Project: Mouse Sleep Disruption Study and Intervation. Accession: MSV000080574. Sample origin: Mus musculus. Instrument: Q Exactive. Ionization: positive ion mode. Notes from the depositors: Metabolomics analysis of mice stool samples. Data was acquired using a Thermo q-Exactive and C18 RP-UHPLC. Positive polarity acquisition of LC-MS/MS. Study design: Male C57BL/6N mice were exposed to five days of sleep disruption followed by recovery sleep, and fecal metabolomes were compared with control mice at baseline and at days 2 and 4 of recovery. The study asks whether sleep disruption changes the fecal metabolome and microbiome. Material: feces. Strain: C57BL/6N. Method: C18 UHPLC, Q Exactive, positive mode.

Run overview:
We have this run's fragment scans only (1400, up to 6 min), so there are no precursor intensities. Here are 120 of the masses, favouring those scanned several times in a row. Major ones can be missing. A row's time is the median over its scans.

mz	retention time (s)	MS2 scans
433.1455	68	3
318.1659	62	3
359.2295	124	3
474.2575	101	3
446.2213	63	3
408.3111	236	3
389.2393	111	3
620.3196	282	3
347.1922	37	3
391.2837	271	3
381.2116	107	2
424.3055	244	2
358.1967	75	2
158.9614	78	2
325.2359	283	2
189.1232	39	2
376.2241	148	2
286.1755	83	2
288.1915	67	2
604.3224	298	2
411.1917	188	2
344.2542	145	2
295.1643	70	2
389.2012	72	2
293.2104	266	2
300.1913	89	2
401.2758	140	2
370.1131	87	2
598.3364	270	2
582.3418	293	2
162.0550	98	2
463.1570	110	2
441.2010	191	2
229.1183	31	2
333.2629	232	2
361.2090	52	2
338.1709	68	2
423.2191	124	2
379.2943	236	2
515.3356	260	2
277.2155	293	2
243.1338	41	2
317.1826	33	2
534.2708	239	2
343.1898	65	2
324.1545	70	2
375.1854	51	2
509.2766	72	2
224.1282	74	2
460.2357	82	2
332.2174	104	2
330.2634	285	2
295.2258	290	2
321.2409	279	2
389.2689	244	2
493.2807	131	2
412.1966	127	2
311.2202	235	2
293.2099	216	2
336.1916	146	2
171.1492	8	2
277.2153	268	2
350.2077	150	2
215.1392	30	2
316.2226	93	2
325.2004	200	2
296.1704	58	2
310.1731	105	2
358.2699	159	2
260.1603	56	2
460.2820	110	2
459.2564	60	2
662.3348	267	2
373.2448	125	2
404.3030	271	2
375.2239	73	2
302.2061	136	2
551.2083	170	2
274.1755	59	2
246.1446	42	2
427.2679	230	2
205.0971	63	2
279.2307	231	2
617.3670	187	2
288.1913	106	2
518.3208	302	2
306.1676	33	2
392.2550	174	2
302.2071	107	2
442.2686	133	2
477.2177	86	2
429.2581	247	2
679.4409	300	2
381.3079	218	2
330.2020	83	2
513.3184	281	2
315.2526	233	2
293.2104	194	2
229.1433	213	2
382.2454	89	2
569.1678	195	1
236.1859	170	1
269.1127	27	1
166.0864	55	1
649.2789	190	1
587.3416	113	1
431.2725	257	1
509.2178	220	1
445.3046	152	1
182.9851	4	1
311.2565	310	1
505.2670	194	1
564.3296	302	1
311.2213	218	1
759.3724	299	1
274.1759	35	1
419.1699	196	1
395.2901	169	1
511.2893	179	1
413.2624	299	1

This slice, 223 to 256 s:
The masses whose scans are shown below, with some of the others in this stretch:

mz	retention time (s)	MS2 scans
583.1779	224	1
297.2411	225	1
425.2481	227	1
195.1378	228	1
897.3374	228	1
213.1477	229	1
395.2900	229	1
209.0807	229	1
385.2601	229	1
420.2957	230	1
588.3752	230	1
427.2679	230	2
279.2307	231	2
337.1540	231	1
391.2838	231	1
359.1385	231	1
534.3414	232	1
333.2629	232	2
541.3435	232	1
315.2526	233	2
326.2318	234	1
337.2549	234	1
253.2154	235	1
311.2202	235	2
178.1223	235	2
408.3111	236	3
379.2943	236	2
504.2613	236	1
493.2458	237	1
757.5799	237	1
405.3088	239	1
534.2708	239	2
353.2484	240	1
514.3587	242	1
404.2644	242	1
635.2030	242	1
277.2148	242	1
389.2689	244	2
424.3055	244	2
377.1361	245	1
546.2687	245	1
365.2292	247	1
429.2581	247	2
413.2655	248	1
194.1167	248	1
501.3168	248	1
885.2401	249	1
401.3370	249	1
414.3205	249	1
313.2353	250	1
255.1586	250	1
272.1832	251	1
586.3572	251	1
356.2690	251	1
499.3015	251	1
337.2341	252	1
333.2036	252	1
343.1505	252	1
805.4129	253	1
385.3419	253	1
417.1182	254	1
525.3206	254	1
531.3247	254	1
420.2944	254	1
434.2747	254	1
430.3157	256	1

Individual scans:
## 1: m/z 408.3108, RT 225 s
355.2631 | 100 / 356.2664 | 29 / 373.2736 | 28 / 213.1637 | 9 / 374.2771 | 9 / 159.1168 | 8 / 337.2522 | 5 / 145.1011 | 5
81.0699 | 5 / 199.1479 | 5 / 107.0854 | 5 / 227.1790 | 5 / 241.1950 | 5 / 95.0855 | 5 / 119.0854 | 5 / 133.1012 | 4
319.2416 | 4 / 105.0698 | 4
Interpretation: [M+NH4]+ of C24H38O4; a weak lead is 7alpha-hydroxy-3-oxo-5beta-cholan-24-oate, CC(CCC(=O)O)C1CCC2C3C(O)CC4CC(=O)CCC4(C)C3CCC12C or something close to it. Confidence 0.69. Class: Steroids and steroid derivatives.
Annotated peaks:
- 81.0699 = C6H9+
- 95.0855 = C7H11+
- 107.0854 = C8H11+
- 119.0854 = C9H11+
- 133.1012 = C10H13+
- 145.1011 = C11H13+
- 159.1168 = C12H15+
- 199.1479 = C15H19+
- 213.1637 = C16H21+
- 319.2416 = C24H31+
- 337.2522 = C24H33O+
- 355.2631 = C24H35O2+ (loss of 2 H2O + NH3)
- 373.2736 = C24H37O3+ (loss of H2O + NH3)

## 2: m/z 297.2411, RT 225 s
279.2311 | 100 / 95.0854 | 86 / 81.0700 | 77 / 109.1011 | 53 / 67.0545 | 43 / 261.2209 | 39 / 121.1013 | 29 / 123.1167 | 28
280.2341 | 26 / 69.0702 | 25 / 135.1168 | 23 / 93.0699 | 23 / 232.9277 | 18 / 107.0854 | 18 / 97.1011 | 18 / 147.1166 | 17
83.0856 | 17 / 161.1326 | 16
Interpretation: Composition C18H33O3+; not identified further. Confidence 1.00.
Annotated peaks:
- 67.0545 = C5H7+
- 69.0702 = C5H9+
- 81.0700 = C6H9+
- 83.0856 = C6H11+
- 93.0699 = C7H9+
- 95.0854 = C7H11+
- 97.1011 = C7H13+
- 107.0854 = C8H11+
- 109.1011 = C8H13+
- 121.1013 = C9H13+
- 123.1167 = C9H15+
- 135.1168 = C10H15+
- 147.1166 = C11H15+
- 161.1326 = C12H17+
- 261.2209 = C18H29O+ (loss of 2 H2O)
- 279.2311 = C18H31O2+ (loss of H2O)

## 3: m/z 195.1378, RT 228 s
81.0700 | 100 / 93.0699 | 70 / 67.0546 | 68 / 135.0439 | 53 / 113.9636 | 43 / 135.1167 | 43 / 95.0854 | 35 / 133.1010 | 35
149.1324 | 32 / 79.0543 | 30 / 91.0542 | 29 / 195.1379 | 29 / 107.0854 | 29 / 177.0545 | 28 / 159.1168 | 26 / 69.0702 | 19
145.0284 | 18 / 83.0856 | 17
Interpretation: Composition C12H19O2+; not identified further. Confidence 1.00.
Annotated peaks:
- 67.0546 = C5H7+
- 69.0702 = C5H9+
- 79.0543 = C6H7+
- 81.0700 = C6H9+
- 83.0856 = C6H11+
- 91.0542 = C7H7+
- 93.0699 = C7H9+
- 95.0854 = C7H11+
- 107.0854 = C8H11+ (loss of C4H8O2)
- 133.1010 = C10H13+ (loss of C2H6O2)
- 135.1167 = C10H15+ (loss of C2H4O2)
- 149.1324 = C11H17+ (loss of CH2O2)
- 159.1168 = C12H15+ (loss of 2 H2O)
- 195.1379 = C12H19O2+ (precursor)

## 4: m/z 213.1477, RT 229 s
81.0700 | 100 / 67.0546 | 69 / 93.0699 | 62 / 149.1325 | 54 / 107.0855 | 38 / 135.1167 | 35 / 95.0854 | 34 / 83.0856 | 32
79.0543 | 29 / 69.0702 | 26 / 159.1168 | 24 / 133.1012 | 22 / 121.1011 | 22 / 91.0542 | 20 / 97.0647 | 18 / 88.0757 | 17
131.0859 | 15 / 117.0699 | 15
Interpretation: Composition C12H21O3+; not identified further. Confidence 1.00.
Annotated peaks:
- 67.0546 = C5H7+
- 69.0702 = C5H9+
- 79.0543 = C6H7+
- 81.0700 = C6H9+
- 83.0856 = C6H11+
- 91.0542 = C7H7+
- 93.0699 = C7H9+
- 95.0854 = C7H11+
- 97.0647 = C6H9O+
- 107.0855 = C8H11+
- 117.0699 = C9H9+
- 121.1011 = C9H13+ (loss of C3H8O3)
- 131.0859 = C10H11+
- 133.1012 = C10H13+
- 135.1167 = C10H15+ (loss of C2H6O3)
- 149.1325 = C11H17+ (loss of CH2O2 + H2O)
- 159.1168 = C12H15+ (loss of 3 H2O)

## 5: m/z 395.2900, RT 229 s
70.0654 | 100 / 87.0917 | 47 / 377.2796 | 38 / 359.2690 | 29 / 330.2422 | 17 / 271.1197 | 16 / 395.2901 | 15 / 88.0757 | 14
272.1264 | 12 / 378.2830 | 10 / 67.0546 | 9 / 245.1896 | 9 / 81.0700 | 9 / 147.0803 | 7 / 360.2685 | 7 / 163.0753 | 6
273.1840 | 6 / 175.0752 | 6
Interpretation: Composition C22H39N2O4+; not identified further. Confidence 0.99.
Annotated peaks:
- 67.0546 = C5H7+
- 70.0654 = C4H8N+
- 81.0700 = C6H9+
- 87.0917 = C4H11N2+
- 88.0757 = C4H10NO+
- 147.0803 = C10H11O+
- 163.0753 = C10H11O2+
- 175.0752 = C11H11O2+
- 245.1896 = C17H25O+
- 330.2422 = C21H32NO2+
- 359.2690 = C22H35N2O2+ (loss of 2 H2O)
- 377.2796 = C22H37N2O3+ (loss of H2O)
- 395.2901 = C22H39N2O4+ (precursor)

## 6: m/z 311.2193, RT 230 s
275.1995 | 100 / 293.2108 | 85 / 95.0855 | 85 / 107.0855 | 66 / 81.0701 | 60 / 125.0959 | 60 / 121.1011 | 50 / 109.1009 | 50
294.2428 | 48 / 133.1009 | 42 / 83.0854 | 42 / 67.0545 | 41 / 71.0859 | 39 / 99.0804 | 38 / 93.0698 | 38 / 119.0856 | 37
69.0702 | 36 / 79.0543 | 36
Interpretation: Composition C18H31O4+; not identified further. Confidence 1.00. Class: Fatty Acyls.
Annotated peaks:
- 67.0545 = C5H7+
- 69.0702 = C5H9+
- 71.0859 = C5H11+
- 79.0543 = C6H7+
- 81.0701 = C6H9+
- 83.0854 = C6H11+
- 93.0698 = C7H9+
- 95.0855 = C7H11+
- 99.0804 = C6H11O+
- 107.0855 = C8H11+
- 109.1009 = C8H13+
- 119.0856 = C9H11+
- 121.1011 = C9H13+
- 125.0959 = C8H13O+
- 133.1009 = C10H13+
- 275.1995 = C18H27O2+ (loss of 2 H2O)
- 293.2108 = C18H29O3+ (loss of H2O)

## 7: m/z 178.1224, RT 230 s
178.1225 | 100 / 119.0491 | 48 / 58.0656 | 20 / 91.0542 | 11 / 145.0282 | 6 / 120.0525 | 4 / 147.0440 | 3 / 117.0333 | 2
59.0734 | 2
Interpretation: Composition C11H16NO+; not identified further. Confidence 1.00.
Possible structures for C11H16NO [M]+ (probability):
- 0.16 (2-formylphenyl)methyl-trimethylazanium, C[N+](C)(C)Cc1ccccc1C=O
- 0.09 trimethyl(phenacyl)azanium, C[N+](C)(C)CC(=O)c1ccccc1
- 0.06 (3-formylphenyl)methyl-trimethylazanium, C[N+](C)(C)Cc1cccc(C=O)c1
- 0.69 other
Annotated peaks:
- 58.0656 = C3H8N+
- 91.0542 = C7H7+ (loss of C4H9NO)
- 119.0491 = C8H7O+ (loss of C3H9N)
- 178.1225 = C11H16NO+ (precursor)

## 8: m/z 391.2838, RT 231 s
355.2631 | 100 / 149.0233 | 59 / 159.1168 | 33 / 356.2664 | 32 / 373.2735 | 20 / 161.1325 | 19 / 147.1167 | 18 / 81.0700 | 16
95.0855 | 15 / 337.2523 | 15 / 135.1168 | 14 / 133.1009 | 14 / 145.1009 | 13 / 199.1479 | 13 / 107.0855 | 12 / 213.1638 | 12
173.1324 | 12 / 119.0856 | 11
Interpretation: Elutes with scan 1, and the two masses fit one molecule, C24H38O4, as [M+NH4]+ there and [M+H]+ here. That would make the ion C24H39O4+.
Annotated peaks:
- 81.0700 = C6H9+
- 95.0855 = C7H11+
- 107.0855 = C8H11+
- 119.0856 = C9H11+
- 133.1009 = C10H13+
- 135.1168 = C10H15+
- 145.1009 = C11H13+
- 147.1167 = C11H15+
- 149.0233 = C8H5O3+
- 159.1168 = C12H15+
- 161.1325 = C12H17+
- 173.1324 = C13H17+
- 199.1479 = C15H19+
- 213.1638 = C16H21+
- 337.2523 = C24H33O+ (loss of 3 H2O)
- 355.2631 = C24H35O2+ (loss of 2 H2O)
- 373.2735 = C24H37O3+ (loss of H2O)

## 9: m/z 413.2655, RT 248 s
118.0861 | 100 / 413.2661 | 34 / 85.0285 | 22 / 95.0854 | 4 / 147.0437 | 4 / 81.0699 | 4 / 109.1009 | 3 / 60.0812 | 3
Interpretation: Composition C24H38NaO4+; not identified further. A better scan would help confirm this. Some main peaks are unassigned, so the spectrum may be mixed.

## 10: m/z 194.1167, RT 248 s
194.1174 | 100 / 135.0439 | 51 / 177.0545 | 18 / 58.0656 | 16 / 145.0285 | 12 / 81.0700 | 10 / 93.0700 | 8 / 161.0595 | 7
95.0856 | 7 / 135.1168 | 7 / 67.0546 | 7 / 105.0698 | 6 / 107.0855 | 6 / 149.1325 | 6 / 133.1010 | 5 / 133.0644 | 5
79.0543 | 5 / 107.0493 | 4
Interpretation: Best ion formula, uncertain: C11H16NO2+. Confidence 0.79.
Possible structures for C11H16NO2 [M]+ (probability):
- 0.16 (4-carboxyphenyl)methyl-trimethylazanium, C[N+](C)(C)Cc1ccc(C(=O)O)cc1
- 0.84 other
Annotated peaks:
- 58.0656 = C3H8N+
- 67.0546 = C5H7+
- 79.0543 = C6H7+
- 81.0700 = C6H9+
- 93.0700 = C7H9+
- 95.0856 = C7H11+ (loss of C4H5NO2)
- 105.0698 = C8H9+ (loss of C3H7NO2)
- 107.0493 = C7H7O+ (loss of C4H9NO)
- 107.0855 = C8H11+ (loss of C3H5NO2)
- 133.0644 = C9H9O+ (loss of C2H7NO)
- 133.1010 = C10H13+ (loss of CH3NO2)
- 135.0439 = C8H7O2+ (loss of C3H9N)
- 135.1168 = C10H15+ (loss of CHNO2)
- 194.1174 = C11H16NO2+ (precursor)

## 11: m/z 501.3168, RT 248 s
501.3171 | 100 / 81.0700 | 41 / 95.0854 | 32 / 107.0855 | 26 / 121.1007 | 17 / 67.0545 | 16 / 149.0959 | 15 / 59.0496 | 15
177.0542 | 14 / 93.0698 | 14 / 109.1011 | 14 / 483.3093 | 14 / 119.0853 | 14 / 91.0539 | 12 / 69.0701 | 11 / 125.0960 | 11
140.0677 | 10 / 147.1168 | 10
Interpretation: Composition C30H45O6+; not identified further. A better scan would help confirm this. Confidence 0.92.
Annotated peaks:
- 59.0496 = C3H7O+
- 67.0545 = C5H7+
- 69.0701 = C5H9+
- 81.0700 = C6H9+
- 91.0539 = C7H7+
- 93.0698 = C7H9+
- 95.0854 = C7H11+
- 107.0855 = C8H11+
- 109.1011 = C8H13+
- 119.0853 = C9H11+
- 121.1007 = C9H13+
- 125.0960 = C8H13O+
- 147.1168 = C11H15+
- 149.0959 = C10H13O+
- 177.0542 = C10H9O3+
- 483.3093 = C30H43O5+ (loss of H2O)
- 501.3171 = C30H45O6+ (precursor)

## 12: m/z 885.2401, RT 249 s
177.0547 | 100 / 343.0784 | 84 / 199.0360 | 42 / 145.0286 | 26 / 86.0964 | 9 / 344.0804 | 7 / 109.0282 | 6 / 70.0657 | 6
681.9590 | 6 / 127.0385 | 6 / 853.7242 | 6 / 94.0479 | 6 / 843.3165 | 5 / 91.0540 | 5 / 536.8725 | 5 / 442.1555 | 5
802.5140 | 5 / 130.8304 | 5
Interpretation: [M+Na]+ of C40H46O21; a weak lead is COc1cc(C=CC(=O)OCC2OC(COC(C)=O)(OC3OC(COC(C)=O)C(O)C(OC(C)=O)C3OC(C)=O)C(OC(=O)C=Cc3ccc(O)c(OC)c3)C2O)ccc1O or something close to it. Confidence 0.52. Class: Carboxylic acids and derivatives.
Annotated peaks:
- 91.0540 = C7H7+
- 109.0282 = C6H5O2+
- 127.0385 = C6H7O3+
- 145.0286 = C9H5O2+
- 177.0547 = C10H9O3+
- 199.0360 = C10H8NaO3+
- 343.0784 = C16H16NaO7+

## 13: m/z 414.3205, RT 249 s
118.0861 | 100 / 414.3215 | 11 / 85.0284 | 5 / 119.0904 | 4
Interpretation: Ion C23H44NO5+, likely [M+H]+ of C23H43NO5; structure open. Confidence 0.83. Class: Fatty Acyls. A better scan would help confirm this.
Annotated peaks:
- 85.0284 = C4H5O2+
- 118.0861 = C5H12NO2+
- 414.3215 = C23H44NO5+ (precursor)

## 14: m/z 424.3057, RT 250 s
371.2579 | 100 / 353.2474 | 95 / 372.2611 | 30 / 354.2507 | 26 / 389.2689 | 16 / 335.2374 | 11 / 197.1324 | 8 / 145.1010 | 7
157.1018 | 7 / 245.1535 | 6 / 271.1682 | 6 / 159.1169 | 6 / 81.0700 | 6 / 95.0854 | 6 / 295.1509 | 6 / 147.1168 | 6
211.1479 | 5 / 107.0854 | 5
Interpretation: Likely 3-Dehydrocholic acid, CC(CCC(=O)O)C1CCC2C3C(O)CC4CC(=O)CCC4(C)C3CC(O)C12C or a close isomer (C24H38O5, [M+NH4]+). Confidence 0.86. Class: Steroids and steroid derivatives.
Possible structures for C24H38O5 [M+NH4]+ (probability):
- 0.38 3-Dehydrocholic acid, CC(CCC(=O)O)C1CCC2C3C(O)CC4CC(=O)CCC4(C)C3CC(O)C12C
- 0.62 other
Annotated peaks:
- 81.0700 = C6H9+
- 95.0854 = C7H11+
- 107.0854 = C8H11+
- 145.1010 = C11H13+
- 147.1168 = C11H15+
- 157.1018 = C12H13+
- 159.1169 = C12H15+
- 197.1324 = C15H17+
- 211.1479 = C16H19+
- 335.2374 = C24H31O+
- 353.2474 = C24H33O2+
- 371.2579 = C24H35O3+ (loss of 2 H2O + NH3)
- 389.2689 = C24H37O4+ (loss of H2O + NH3)

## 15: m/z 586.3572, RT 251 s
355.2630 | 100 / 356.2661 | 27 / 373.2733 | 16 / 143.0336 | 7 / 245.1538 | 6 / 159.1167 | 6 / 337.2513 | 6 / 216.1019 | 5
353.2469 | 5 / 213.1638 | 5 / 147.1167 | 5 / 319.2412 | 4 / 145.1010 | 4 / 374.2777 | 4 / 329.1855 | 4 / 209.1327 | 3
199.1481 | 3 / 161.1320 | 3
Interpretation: Ion C30H52NO10+, likely [M+NH4]+ of C30H48O10; structure open. Some main peaks are unassigned, so the spectrum may be mixed.

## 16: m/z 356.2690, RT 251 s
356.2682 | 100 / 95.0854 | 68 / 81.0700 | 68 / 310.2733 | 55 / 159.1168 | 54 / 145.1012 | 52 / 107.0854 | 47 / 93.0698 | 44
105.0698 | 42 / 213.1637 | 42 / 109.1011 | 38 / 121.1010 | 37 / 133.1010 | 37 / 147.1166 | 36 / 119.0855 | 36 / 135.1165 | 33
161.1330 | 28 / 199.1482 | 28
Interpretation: By mass alone: 161.1330 C12H17+, 159.1168 C12H15+, 147.1166 C11H15+, 145.1012 C11H13+, 135.1165 C10H15+, 133.1010 C10H13+, 121.1010 C9H13+, 119.0855 C9H11+, 109.1011 C8H13+, 107.0854 C8H11+, 105.0698 C8H9+, 95.0854 C7H11+, 93.0698 C7H9+, 81.0700 C6H9+.

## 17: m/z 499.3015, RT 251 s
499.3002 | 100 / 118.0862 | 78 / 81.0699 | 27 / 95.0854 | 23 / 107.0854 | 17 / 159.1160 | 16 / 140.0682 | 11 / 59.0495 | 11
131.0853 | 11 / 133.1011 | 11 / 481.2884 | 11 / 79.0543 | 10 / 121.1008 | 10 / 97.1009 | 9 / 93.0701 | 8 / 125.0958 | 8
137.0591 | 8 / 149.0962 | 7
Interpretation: By mass alone: 133.1011 C10H13+, 131.0853 C10H11+, 121.1008 C9H13+, 118.0862 C5H12NO2+, 107.0854 C8H11+, 97.1009 C7H13+, 95.0854 C7H11+, 93.0701 C7H9+, 81.0699 C6H9+, 79.0543 C6H7+, 59.0495 C3H7O+. Ranked ion formulas (unconfirmed): C25H43N2O8+ 0.48.

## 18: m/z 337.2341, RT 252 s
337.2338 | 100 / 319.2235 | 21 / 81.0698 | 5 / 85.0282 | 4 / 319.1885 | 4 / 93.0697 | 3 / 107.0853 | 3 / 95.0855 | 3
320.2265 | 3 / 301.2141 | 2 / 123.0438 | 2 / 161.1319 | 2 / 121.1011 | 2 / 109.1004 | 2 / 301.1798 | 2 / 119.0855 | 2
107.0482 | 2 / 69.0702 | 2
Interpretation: Best ion formula, uncertain: C18H34NaO4+. Confidence 0.55.
Annotated peaks:
- 69.0702 = C5H9+
- 81.0698 = C6H9+
- 85.0282 = C4H5O2+
- 93.0697 = C7H9+
- 95.0855 = C7H11+
- 107.0482 = C7H7O+
- 107.0853 = C8H11+
- 109.1004 = C8H13+
- 119.0855 = C9H11+
- 121.1011 = C9H13+
- 123.0438 = C7H7O2+
- 161.1319 = C12H17+
- 319.2235 = C18H32NaO3+ (loss of H2O)
- 337.2338 = C18H34NaO4+ (precursor)

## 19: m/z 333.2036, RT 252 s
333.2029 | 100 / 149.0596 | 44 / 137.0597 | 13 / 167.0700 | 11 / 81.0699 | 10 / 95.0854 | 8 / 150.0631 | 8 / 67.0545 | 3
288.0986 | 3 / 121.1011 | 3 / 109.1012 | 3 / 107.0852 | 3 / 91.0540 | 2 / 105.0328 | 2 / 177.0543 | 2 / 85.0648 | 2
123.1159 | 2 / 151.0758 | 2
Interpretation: Ion C18H30NaO4+, likely [M+Na]+ of C18H30O4; structure open. Confidence 0.71.
Annotated peaks:
- 67.0545 = C5H7+
- 81.0699 = C6H9+
- 85.0648 = C5H9O+
- 91.0540 = C7H7+
- 95.0854 = C7H11+
- 105.0328 = C7H5O+
- 107.0852 = C8H11+
- 109.1012 = C8H13+
- 121.1011 = C9H13+
- 137.0597 = C8H9O2+
- 149.0596 = C9H9O2+
- 167.0700 = C9H11O3+
- 333.2029 = C18H30NaO4+ (precursor)

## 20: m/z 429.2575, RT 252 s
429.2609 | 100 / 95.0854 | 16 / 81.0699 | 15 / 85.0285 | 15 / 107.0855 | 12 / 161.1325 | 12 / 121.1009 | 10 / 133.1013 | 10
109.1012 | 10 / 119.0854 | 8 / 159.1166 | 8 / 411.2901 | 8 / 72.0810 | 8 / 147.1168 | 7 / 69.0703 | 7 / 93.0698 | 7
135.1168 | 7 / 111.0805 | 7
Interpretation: Appears at about the same time as scan 14, and together they fit one molecule, C24H38O5, as [M+NH4]+ there and [M+Na]+ here. The ion is then C24H38NaO5+.
Annotated peaks:
- 69.0703 = C5H9+
- 81.0699 = C6H9+
- 85.0285 = C4H5O2+
- 93.0698 = C7H9+
- 95.0854 = C7H11+
- 107.0855 = C8H11+
- 109.1012 = C8H13+
- 111.0805 = C7H11O+
- 119.0854 = C9H11+
- 121.1009 = C9H13+
- 133.1013 = C10H13+
- 135.1168 = C10H15+
- 147.1168 = C11H15+
- 159.1166 = C12H15+
- 161.1325 = C12H17+
- 429.2609 = C24H38NaO5+ (precursor)

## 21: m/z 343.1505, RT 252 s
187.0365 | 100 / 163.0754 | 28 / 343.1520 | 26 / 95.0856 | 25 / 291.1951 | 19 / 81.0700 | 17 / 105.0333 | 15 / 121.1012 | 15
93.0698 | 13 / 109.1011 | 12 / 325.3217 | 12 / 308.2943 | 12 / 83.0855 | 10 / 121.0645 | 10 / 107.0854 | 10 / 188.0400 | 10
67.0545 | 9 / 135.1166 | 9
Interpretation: Ion C18H24NaO5+, likely [M+Na]+ of C18H24O5; structure open. Confidence 0.89.
Annotated peaks:
- 67.0545 = C5H7+
- 81.0700 = C6H9+
- 83.0855 = C6H11+
- 93.0698 = C7H9+
- 95.0856 = C7H11+
- 105.0333 = C7H5O+
- 107.0854 = C8H11+
- 109.1011 = C8H13+
- 121.0645 = C8H9O+
- 121.1012 = C9H13+
- 135.1166 = C10H15+
- 163.0754 = C10H11O2+
- 187.0365 = C9H8NaO3+
- 343.1520 = C18H24NaO5+ (precursor)

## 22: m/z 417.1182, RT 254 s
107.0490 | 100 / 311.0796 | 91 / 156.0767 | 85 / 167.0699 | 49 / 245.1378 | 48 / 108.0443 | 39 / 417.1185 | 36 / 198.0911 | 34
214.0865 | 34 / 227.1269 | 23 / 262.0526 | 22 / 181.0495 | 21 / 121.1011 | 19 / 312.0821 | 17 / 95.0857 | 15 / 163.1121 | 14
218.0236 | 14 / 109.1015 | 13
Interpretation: Tentatively COc1cc(NS(=O)(=O)c2ccc(NCc3ccccc3O)cc2)nc(OC)n1 (C19H20N4O5S, [M+H]+). Confidence 0.53. Class: Benzene and substituted derivatives.
Possible structures for C19H20N4O5S [M+H]+ (probability):
- 0.53 COc1cc(NS(=O)(=O)c2ccc(NCc3ccccc3O)cc2)nc(OC)n1
- 0.47 other
Annotated peaks:
- 95.0857 = C7H11+
- 107.0490 = C7H7O+
- 108.0443 = C6H6NO+
- 109.1015 = C8H13+
- 121.1011 = C9H13+
- 156.0767 = C6H10N3O2+
- 163.1121 = C11H15O+
- 167.0699 = C9H11O3+
- 245.1378 = C13H17N4O+
- 262.0526 = C13H12NO3S+
- 311.0796 = C12H15N4O4S+
- 417.1185 = C19H21N4O5S+ (precursor)

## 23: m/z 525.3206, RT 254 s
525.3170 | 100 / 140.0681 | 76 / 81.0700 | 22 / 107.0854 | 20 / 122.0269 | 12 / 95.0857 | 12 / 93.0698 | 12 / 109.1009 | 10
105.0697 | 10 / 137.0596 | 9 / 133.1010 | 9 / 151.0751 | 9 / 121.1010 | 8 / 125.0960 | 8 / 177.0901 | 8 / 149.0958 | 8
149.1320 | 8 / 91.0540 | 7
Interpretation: Best ion formula, uncertain: C30H46NaO6+. This ion alone may not settle the call. Confidence 0.63.
Annotated peaks:
- 81.0700 = C6H9+
- 91.0540 = C7H7+
- 93.0698 = C7H9+
- 95.0857 = C7H11+
- 105.0697 = C8H9+
- 107.0854 = C8H11+
- 109.1009 = C8H13+
- 121.1010 = C9H13+
- 125.0960 = C8H13O+
- 133.1010 = C10H13+
- 137.0596 = C8H9O2+
- 149.0958 = C10H13O+
- 149.1320 = C11H17+
- 151.0751 = C9H11O2+
- 177.0901 = C11H13O2+
- 525.3170 = C30H46NaO6+ (precursor)

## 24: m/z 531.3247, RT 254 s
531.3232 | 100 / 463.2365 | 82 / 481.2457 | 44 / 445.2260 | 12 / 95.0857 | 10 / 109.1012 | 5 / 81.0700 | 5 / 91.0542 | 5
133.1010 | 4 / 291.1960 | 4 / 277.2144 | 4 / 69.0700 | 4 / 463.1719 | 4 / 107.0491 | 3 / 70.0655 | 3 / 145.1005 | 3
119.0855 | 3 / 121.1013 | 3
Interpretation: By mass alone: 133.1010 C10H13+, 109.1012 C8H13+, 95.0857 C7H11+, 91.0542 C7H7+, 81.0700 C6H9+.

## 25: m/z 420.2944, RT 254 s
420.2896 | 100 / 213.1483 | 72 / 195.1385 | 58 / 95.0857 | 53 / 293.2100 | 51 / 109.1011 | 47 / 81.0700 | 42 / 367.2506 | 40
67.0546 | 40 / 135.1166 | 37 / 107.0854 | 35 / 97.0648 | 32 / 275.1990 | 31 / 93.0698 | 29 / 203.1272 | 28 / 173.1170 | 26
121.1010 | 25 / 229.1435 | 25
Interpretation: Best ion formula, uncertain: C21H42NO7+. Confidence 0.66.
Annotated peaks:
- 67.0546 = C5H7+
- 81.0700 = C6H9+
- 93.0698 = C7H9+
- 95.0857 = C7H11+
- 97.0648 = C6H9O+
- 107.0854 = C8H11+
- 109.1011 = C8H13+
- 121.1010 = C9H13+
- 135.1166 = C10H15+
- 173.1170 = C9H17O3+
- 195.1385 = C12H19O2+
- 203.1272 = C10H19O4+
- 213.1483 = C12H21O3+
- 229.1435 = C12H21O4+
- 275.1990 = C18H27O2+
- 293.2100 = C18H29O3+

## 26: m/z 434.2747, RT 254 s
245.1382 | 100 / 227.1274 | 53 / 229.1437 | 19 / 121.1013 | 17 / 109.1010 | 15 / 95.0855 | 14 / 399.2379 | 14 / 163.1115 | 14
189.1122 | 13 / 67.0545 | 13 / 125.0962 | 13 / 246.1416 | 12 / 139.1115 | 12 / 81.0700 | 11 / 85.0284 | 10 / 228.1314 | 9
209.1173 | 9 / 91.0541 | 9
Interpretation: Ion C21H40NO8+, likely [M+NH4]+ of C21H36O8; structure open. Confidence 0.89.
Annotated peaks:
- 67.0545 = C5H7+
- 81.0700 = C6H9+
- 85.0284 = C4H5O2+
- 91.0541 = C7H7+
- 95.0855 = C7H11+
- 109.1010 = C8H13+
- 121.1013 = C9H13+
- 125.0962 = C8H13O+
- 139.1115 = C9H15O+
- 163.1115 = C11H15O+
- 189.1122 = C9H17O4+
- 209.1173 = C12H17O3+
- 227.1274 = C12H19O4+
- 229.1437 = C12H21O4+
- 245.1382 = C12H21O5+
- 399.2379 = C21H35O7+ (loss of H2O + NH3)

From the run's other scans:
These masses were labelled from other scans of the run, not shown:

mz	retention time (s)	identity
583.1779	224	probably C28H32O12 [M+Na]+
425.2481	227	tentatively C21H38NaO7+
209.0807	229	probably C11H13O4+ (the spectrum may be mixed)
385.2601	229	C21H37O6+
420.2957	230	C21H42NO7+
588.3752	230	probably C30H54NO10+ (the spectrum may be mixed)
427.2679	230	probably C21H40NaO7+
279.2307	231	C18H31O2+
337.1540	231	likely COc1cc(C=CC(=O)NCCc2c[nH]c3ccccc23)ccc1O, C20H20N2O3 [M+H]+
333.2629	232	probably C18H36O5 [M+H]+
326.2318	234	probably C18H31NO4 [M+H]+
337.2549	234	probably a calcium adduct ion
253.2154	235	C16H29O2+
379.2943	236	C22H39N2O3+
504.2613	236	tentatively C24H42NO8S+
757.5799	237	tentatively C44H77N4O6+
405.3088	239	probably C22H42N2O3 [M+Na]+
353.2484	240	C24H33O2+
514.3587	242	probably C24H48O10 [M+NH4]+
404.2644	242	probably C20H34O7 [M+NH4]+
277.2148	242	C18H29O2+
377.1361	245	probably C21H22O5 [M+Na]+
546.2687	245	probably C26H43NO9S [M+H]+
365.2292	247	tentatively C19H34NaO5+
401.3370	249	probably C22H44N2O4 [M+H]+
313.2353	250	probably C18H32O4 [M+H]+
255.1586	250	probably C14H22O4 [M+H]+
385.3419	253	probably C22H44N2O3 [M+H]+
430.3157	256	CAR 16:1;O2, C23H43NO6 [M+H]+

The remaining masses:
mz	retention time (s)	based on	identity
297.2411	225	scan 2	C18H33O3+
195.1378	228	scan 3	C12H19O2+
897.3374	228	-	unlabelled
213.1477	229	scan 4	C12H21O3+
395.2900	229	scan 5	C22H39N2O4+
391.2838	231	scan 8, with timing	probably [M+H]+ of the molecule that gives 408.3111 (tentatively 7alpha-hydroxy-3-oxo-5beta-cholan-24-oate or an isomer)
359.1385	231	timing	probably [M+Na]+ of the molecule that gives 337.1540 (likely COc1cc(C=CC(=O)NCCc2c[nH]c3ccccc23)ccc1O)
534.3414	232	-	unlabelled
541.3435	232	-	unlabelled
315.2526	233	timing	probably [M+H-H2O]+ of the molecule that gives 333.2629 (C18H36O5)
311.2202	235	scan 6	C18H31O4+
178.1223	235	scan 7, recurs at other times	C11H16NO+ (perhaps background, or a peak's tail)
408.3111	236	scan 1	tentatively 7alpha-hydroxy-3-oxo-5beta-cholan-24-oate or an isomer, C24H38O4 [M+NH4]+
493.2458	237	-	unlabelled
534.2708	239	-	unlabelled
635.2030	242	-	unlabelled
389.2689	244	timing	probably [M+H-H2O]+ of the molecule that gives 424.3055 (likely 3-Dehydrocholic acid or an isomer)
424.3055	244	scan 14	likely 3-Dehydrocholic acid or an isomer, C24H38O5 [M+NH4]+
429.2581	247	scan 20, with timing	probably [M+Na]+ of the molecule that gives 424.3055 (likely 3-Dehydrocholic acid or an isomer)
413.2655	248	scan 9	probably C24H38NaO4+ (the spectrum may be mixed)
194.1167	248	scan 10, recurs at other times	tentatively C11H16NO2+ (perhaps background, or a peak's tail)
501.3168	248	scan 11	probably C30H45O6+
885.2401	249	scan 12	tentatively COc1cc(C=CC(=O)OCC2OC(COC(C)=O)(OC3OC(COC(C)=O)C(O)C(OC(C)=O)C3OC(C)=O)C(OC(=O)C=Cc3ccc(O)c(OC)c3)C2O)ccc1O or an isomer, C40H46O21 [M+Na]+
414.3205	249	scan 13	probably C23H43NO5 [M+H]+
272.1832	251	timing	probably [M+NH4]+ of the molecule that gives 255.1586 (C14H22O4)
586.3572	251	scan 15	probably C30H48O10 [M+NH4]+ (the spectrum may be mixed)
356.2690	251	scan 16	unlabelled
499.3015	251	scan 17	unlabelled
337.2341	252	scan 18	tentatively C18H34NaO4+
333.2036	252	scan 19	probably C18H30O4 [M+Na]+
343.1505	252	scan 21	probably C18H24O5 [M+Na]+
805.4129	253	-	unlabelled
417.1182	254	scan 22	tentatively COc1cc(NS(=O)(=O)c2ccc(NCc3ccccc3O)cc2)nc(OC)n1, C19H20N4O5S [M+H]+
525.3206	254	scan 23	tentatively C30H46NaO6+
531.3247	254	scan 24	unlabelled
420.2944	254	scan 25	tentatively C21H42NO7+
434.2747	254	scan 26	probably C21H36O8 [M+NH4]+

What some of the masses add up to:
- At 231 s, 2 masses probably come from one molecule, likely COc1cc(C=CC(=O)NCCc2c[nH]c3ccccc23)ccc1O (C20H20N2O3): 337.1540 [M+H]+ and 359.1385 [M+Na]+.
- At 232 s, 2 masses probably come from one molecule, C18H36O5: 333.2629 [M+H]+ and 315.2526 [M+H-H2O]+.
- At 236 s, 2 masses probably come from one molecule, tentatively 7alpha-hydroxy-3-oxo-5beta-cholan-24-oate or an isomer (C24H38O4): 408.3111 [M+NH4]+ and 391.2838 [M+H]+.
- At 244 s, 3 masses probably come from one molecule, likely 3-Dehydrocholic acid or an isomer (C24H38O5): 424.3055 [M+NH4]+, 429.2581 [M+Na]+ and 389.2689 [M+H-H2O]+.
- At 250 s, 2 masses probably come from one molecule, C14H22O4: 255.1586 [M+H]+ and 272.1832 [M+NH4]+.